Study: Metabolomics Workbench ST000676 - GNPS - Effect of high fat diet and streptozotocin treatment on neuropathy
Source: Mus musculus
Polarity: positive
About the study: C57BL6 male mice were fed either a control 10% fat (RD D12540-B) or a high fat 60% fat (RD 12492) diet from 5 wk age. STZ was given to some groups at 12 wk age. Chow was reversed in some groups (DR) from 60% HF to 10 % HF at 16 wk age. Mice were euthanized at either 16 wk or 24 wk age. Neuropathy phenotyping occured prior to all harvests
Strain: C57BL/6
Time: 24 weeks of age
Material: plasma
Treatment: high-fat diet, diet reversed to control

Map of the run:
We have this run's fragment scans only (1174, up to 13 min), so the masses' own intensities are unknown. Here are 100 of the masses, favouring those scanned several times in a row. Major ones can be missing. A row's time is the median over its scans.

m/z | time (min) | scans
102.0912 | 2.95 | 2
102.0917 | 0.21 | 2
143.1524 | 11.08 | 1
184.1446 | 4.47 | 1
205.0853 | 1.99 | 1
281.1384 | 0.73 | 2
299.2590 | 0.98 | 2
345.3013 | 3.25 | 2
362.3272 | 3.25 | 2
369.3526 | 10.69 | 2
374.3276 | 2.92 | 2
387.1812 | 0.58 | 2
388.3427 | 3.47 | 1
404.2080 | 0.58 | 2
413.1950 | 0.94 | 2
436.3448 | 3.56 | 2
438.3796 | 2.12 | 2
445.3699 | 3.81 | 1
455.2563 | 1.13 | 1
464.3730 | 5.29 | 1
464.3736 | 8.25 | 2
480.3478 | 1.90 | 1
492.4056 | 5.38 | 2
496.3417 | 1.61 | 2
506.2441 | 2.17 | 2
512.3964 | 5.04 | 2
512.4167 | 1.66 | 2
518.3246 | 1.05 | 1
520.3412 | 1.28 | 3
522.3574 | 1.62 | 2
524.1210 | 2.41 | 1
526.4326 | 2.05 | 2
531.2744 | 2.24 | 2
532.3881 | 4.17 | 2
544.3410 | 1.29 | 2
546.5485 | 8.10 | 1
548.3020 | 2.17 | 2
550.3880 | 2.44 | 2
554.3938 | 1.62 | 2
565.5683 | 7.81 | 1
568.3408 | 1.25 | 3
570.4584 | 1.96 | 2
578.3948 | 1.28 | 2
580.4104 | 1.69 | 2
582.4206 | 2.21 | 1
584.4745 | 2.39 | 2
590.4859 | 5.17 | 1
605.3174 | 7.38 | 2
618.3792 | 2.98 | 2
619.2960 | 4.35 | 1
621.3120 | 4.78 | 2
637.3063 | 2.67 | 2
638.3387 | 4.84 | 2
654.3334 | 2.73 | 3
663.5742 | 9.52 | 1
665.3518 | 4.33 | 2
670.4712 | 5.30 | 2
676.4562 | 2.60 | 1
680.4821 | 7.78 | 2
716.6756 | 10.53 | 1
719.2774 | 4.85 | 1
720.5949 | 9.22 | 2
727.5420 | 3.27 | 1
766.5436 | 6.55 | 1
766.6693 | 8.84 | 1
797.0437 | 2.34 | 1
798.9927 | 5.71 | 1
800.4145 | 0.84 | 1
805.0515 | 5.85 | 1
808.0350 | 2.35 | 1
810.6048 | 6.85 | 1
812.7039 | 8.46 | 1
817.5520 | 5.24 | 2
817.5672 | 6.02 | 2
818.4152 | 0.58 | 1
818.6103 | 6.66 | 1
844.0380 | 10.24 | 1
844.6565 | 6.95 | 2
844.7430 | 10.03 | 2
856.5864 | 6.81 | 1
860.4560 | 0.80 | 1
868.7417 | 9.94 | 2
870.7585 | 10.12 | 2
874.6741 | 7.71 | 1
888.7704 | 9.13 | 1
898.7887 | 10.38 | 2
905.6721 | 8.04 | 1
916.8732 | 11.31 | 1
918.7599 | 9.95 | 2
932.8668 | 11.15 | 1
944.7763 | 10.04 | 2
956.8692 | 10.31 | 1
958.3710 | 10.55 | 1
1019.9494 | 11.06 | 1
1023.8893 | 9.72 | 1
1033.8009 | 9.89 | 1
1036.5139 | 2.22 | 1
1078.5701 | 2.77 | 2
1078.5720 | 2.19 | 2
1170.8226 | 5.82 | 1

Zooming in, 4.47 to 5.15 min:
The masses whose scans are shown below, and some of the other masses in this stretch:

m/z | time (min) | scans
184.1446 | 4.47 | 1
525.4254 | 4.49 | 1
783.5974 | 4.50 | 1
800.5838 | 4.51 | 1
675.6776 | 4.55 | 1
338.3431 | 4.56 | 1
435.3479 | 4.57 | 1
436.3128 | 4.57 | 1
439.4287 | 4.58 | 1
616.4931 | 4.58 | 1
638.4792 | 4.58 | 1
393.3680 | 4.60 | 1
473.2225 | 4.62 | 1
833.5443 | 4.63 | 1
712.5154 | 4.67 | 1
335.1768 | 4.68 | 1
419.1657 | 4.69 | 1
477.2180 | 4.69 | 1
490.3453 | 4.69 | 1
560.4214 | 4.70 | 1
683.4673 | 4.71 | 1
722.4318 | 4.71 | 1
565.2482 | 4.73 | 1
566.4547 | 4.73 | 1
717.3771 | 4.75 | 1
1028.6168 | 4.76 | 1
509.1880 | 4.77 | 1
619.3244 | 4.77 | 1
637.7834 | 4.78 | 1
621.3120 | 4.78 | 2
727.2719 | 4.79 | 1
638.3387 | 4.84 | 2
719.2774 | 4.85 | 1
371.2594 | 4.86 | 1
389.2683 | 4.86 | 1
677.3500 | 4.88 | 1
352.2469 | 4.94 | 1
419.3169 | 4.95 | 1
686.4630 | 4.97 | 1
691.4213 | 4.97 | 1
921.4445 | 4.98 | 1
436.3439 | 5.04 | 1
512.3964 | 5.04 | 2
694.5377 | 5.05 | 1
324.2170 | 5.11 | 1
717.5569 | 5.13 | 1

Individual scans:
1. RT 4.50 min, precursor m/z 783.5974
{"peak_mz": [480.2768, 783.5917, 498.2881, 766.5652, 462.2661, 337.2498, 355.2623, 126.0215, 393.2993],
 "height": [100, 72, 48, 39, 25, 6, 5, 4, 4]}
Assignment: C44H83N2O7S+; most likely C44H79NO7S as [M+NH4]+. No structure assigned. (p = 0.81).
Peak assignments:
126.0215 C2H8NO3S+
355.2623 C24H35O2+
393.2993 C24H41O4+
498.2881 C26H44NO6S+
766.5652 C44H80NO7S+ (NH3 lost)
783.5917 precursor
Possible structures for C44H79NO7S [M+NH4]+ (probability):
CCCCCCCCC=CCCCCCCCCOC1CCC2(C)C(C1)CC(O)C1C2CC(O)C2(C)C(C(C)CCC(=O)NCCS(=O)(=O)O)CCC12 (in silico): 18%
other: 82%

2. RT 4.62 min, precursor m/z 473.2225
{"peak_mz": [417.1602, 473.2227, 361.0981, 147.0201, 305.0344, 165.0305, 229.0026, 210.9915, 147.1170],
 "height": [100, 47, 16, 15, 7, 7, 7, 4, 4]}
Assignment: Candidate ion formulas, none certain: C23H39O6P2+ 0.19. Mass differences fit C4H8 to 417.1602.

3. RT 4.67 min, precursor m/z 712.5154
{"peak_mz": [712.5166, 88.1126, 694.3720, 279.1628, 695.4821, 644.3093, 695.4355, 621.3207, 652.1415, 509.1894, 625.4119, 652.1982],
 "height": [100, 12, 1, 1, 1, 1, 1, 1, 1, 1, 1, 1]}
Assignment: Candidate ion formulas, none certain: C43H70NO7+ 0.12. By mass alone: 88.1126 C5H14N+.

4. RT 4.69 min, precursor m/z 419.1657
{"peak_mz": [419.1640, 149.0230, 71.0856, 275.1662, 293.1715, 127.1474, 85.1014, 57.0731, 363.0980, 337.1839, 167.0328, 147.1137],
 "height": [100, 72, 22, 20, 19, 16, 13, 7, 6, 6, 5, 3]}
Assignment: By mass alone: 127.1474 C9H19+, 85.1014 C6H13+, 71.0856 C5H11+.

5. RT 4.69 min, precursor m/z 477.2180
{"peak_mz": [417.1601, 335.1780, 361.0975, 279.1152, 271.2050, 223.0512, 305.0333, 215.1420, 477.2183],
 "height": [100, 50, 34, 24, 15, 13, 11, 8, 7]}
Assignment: Candidate ion formulas, none certain: C31H29N2O3+ 0.14.

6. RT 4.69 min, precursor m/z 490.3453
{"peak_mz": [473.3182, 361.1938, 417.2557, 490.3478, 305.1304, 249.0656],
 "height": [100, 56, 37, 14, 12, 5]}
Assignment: Ion formula probably C29H49NO3P+. (p = 0.78). Likely class: Benzene and substituted derivatives.
Peak assignments:
249.0656 C13H14O3P+
305.1304 C17H22O3P+
361.1938 C21H30O3P+
417.2557 C25H38O3P+ (C4H11N lost)
473.3182 C29H46O3P+ (NH3 lost)
490.3478 precursor

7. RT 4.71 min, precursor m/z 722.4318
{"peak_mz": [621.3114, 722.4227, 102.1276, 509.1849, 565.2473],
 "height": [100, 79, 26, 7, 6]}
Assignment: Candidate ion formulas, none certain: C35H64NO14+ 0.11. By mass alone: 102.1276 C6H16N+.

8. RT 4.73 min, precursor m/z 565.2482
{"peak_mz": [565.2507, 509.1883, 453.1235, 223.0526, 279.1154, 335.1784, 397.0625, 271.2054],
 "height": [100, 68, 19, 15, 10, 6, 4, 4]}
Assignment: Ion formula probably C29H43O7P2+. (p = 0.58).
Peak assignments:
271.2054 C19H27O+
453.1235 C21H27O7P2+
509.1883 C25H35O7P2+ (C4H8 lost)
565.2507 precursor

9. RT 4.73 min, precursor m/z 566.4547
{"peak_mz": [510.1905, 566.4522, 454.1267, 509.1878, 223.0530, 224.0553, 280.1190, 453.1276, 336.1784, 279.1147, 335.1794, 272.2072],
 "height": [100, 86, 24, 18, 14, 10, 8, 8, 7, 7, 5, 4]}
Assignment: Ion formula probably C30H65NO6P+.

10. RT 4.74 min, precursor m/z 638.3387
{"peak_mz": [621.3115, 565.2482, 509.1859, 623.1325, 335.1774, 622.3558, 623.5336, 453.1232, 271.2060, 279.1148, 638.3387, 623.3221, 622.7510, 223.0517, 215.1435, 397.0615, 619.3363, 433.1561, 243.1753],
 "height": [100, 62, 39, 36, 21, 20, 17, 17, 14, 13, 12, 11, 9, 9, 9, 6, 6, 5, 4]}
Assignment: Ion formula probably C33H54NO7P2+. (p = 0.59).
Peak assignments:
215.1435 C15H19O+
223.0517 C11H12O3P+
243.1753 C17H23O+
271.2060 C19H27O+
397.0615 C17H19O7P2+
453.1232 C21H27O7P2+
509.1859 C25H35O7P2+
565.2482 C29H43O7P2+ (C4H11N lost)
621.3115 C33H51O7P2+ (NH3 lost)
638.3387 precursor
Possible structures for C33H50O7P2 [M+NH4]+ (probability):
CC(C)(C)c1ccc(OP2OCC3(CO2)COP(=O)(Oc2ccc(C(C)(C)C)cc2C(C)(C)C)OC3)c(C(C)(C)C)c1: 39%
other: 61%

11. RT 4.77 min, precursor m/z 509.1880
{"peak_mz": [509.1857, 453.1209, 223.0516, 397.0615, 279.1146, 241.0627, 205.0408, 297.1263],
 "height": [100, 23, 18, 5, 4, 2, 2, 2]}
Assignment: Likely metal adduct ion. (p = 0.66)

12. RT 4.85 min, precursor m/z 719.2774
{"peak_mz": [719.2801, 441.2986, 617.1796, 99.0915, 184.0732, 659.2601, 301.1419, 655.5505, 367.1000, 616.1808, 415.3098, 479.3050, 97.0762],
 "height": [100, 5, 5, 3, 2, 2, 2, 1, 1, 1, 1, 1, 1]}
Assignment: By mass alone: 99.0915 C5H11N2+, 97.0762 C5H9N2+.

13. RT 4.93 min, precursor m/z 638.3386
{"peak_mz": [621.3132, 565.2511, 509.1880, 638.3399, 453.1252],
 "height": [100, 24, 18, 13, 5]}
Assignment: Ion formula probably C33H54NO7P2+. (p = 0.59).
Peak assignments:
453.1252 C21H27O7P2+
509.1880 C25H35O7P2+
565.2511 C29H43O7P2+ (C4H11N lost)
621.3132 C33H51O7P2+ (NH3 lost)
638.3399 precursor
Possible structures for C33H50O7P2 [M+NH4]+ (probability):
CC(C)(C)c1ccc(OP2OCC3(CO2)COP(=O)(Oc2ccc(C(C)(C)C)cc2C(C)(C)C)OC3)c(C(C)(C)C)c1: 39%
other: 61%

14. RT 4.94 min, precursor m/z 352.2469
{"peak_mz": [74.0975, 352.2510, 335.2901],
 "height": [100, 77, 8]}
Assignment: Candidate ion formulas, none certain: C20H34NO4+ 0.19. By mass alone: 74.0975 C4H12N+.

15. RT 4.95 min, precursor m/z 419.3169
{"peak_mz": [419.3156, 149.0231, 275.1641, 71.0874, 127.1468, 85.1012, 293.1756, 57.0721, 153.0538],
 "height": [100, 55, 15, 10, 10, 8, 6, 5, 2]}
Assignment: [M+H]+ of C26H42O4; probably Diisononyl phthalate, CC(C)CCCCCCOC(=O)c1ccccc1C(=O)OCCCCCCC(C)C or a near isomer. (p = 0.76). Likely class: Benzene and substituted derivatives.
Peak assignments:
85.1012 C6H13+
127.1468 C9H19+
149.0231 C8H5O3+
153.0538 C8H9O3+
275.1641 C17H23O3+
293.1756 C17H25O4+
419.3156 precursor

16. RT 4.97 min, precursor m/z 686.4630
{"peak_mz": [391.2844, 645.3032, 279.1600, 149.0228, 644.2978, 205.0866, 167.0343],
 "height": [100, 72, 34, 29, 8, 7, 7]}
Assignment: Ion formula probably C40H64NO8+. Another ion of the same compound would help confirm this. (p = 0.73).
Peak assignments:
149.0228 C8H5O3+
167.0343 C8H7O4+
205.0866 C12H13O3+
279.1600 C16H23O4+
391.2844 C24H39O4+

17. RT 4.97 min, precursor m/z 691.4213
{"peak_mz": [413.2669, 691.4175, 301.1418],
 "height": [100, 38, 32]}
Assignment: Ion formula probably C40H60NaO8+. This scan alone may not settle the call. (p = 0.88)

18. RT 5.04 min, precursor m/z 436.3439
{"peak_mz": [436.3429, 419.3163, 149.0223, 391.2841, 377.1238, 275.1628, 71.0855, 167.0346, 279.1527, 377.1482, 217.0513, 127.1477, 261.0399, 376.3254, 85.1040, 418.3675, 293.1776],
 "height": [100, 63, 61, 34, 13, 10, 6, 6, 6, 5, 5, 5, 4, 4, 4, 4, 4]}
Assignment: [M+NH4]+ of C26H42O4; probably Diisononyl phthalate, CC(C)CCCCCCOC(=O)c1ccccc1C(=O)OCCCCCCC(C)C or a near isomer. (p = 0.75). Likely class: Benzene and substituted derivatives.
Peak assignments:
71.0855 C5H11+
127.1477 C9H19+
149.0223 C8H5O3+
167.0346 C8H7O4+
391.2841 C24H39O4+ (C2H7N lost)
419.3163 C26H43O4+ (NH3 lost)
436.3429 precursor

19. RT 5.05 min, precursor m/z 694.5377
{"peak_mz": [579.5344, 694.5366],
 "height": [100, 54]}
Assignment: Composition C37H77NO8P+; not identified further.

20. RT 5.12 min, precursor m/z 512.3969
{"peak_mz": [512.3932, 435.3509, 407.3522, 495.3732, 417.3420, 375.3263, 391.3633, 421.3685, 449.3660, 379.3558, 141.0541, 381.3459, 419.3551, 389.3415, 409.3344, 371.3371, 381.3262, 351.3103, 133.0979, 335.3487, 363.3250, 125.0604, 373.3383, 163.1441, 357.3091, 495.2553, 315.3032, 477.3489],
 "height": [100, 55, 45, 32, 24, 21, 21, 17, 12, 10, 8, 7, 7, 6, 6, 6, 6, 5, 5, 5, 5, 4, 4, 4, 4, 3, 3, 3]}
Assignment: Composition C29H54NO6+; not identified further. This scan alone may not settle the call. (p = 0.95).
Peak assignments:
125.0604 C7H9O2+
141.0541 C7H9O3+
315.3032 C23H39+
363.3250 C24H43O2+
375.3263 C25H43O2+
379.3558 C25H47O2+
389.3415 C26H45O2+
407.3522 C26H47O3+
409.3344 C28H43NO+•
421.3685 C27H49O3+ (C2H5NO3 lost)
512.3932 precursor

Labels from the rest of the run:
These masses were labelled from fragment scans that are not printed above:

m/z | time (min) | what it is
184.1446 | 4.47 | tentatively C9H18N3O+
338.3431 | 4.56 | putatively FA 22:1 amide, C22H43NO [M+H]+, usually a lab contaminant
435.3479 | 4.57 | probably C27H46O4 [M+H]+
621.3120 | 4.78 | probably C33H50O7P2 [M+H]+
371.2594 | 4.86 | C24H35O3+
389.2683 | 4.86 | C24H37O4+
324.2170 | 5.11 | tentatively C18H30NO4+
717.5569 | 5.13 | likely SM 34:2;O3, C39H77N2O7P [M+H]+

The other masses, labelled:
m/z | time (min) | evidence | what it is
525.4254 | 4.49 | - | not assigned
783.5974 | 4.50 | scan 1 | probably C44H79NO7S [M+NH4]+
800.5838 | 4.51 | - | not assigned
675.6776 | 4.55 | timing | probably [2M+H]+ of the molecule that gives 338.3431 (putatively FA 22:1 amide), usually a lab contaminant
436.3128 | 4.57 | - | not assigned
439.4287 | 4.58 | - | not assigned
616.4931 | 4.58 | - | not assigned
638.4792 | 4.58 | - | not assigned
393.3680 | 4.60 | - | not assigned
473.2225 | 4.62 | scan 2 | not assigned
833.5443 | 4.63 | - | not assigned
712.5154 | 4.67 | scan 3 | not assigned
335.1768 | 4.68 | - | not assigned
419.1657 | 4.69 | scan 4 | not assigned
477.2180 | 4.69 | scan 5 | not assigned
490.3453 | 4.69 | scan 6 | tentatively C29H49NO3P+
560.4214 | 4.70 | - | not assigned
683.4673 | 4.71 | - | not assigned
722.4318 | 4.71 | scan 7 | not assigned
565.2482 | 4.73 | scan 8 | tentatively C29H43O7P2+
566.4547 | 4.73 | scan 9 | tentatively C30H65NO6P+
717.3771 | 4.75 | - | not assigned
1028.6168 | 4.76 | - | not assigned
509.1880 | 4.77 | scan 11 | probably a metal adduct ion
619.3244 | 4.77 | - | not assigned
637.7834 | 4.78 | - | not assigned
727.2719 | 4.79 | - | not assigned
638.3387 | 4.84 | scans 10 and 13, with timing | probably [M+NH4]+ of the molecule that gives 621.3120 (C33H50O7P2)
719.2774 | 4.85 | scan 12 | not assigned
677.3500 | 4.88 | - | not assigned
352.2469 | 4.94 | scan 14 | not assigned
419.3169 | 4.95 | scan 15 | likely Diisononyl phthalate or an isomer, C26H42O4 [M+H]+, usually a lab contaminant
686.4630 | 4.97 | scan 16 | tentatively C40H64NO8+
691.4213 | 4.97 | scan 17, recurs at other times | tentatively C40H60NaO8+ (perhaps background, or a peak's tail)
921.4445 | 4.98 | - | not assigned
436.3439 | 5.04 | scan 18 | likely Diisononyl phthalate or an isomer, C26H42O4 [M+NH4]+, usually a lab contaminant
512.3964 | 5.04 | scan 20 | probably C29H54NO6+
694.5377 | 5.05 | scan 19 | probably C37H77NO8P+

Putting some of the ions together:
- At 4.56 min, 2 masses probably come from one molecule, putatively FA 22:1 amide (C22H43NO), usually a lab contaminant: 338.3431 [M+H]+ and 675.6776 [2M+H]+.
- At 4.78 min, 2 masses probably come from one molecule, C33H50O7P2: 621.3120 [M+H]+ and 638.3387 [M+NH4]+.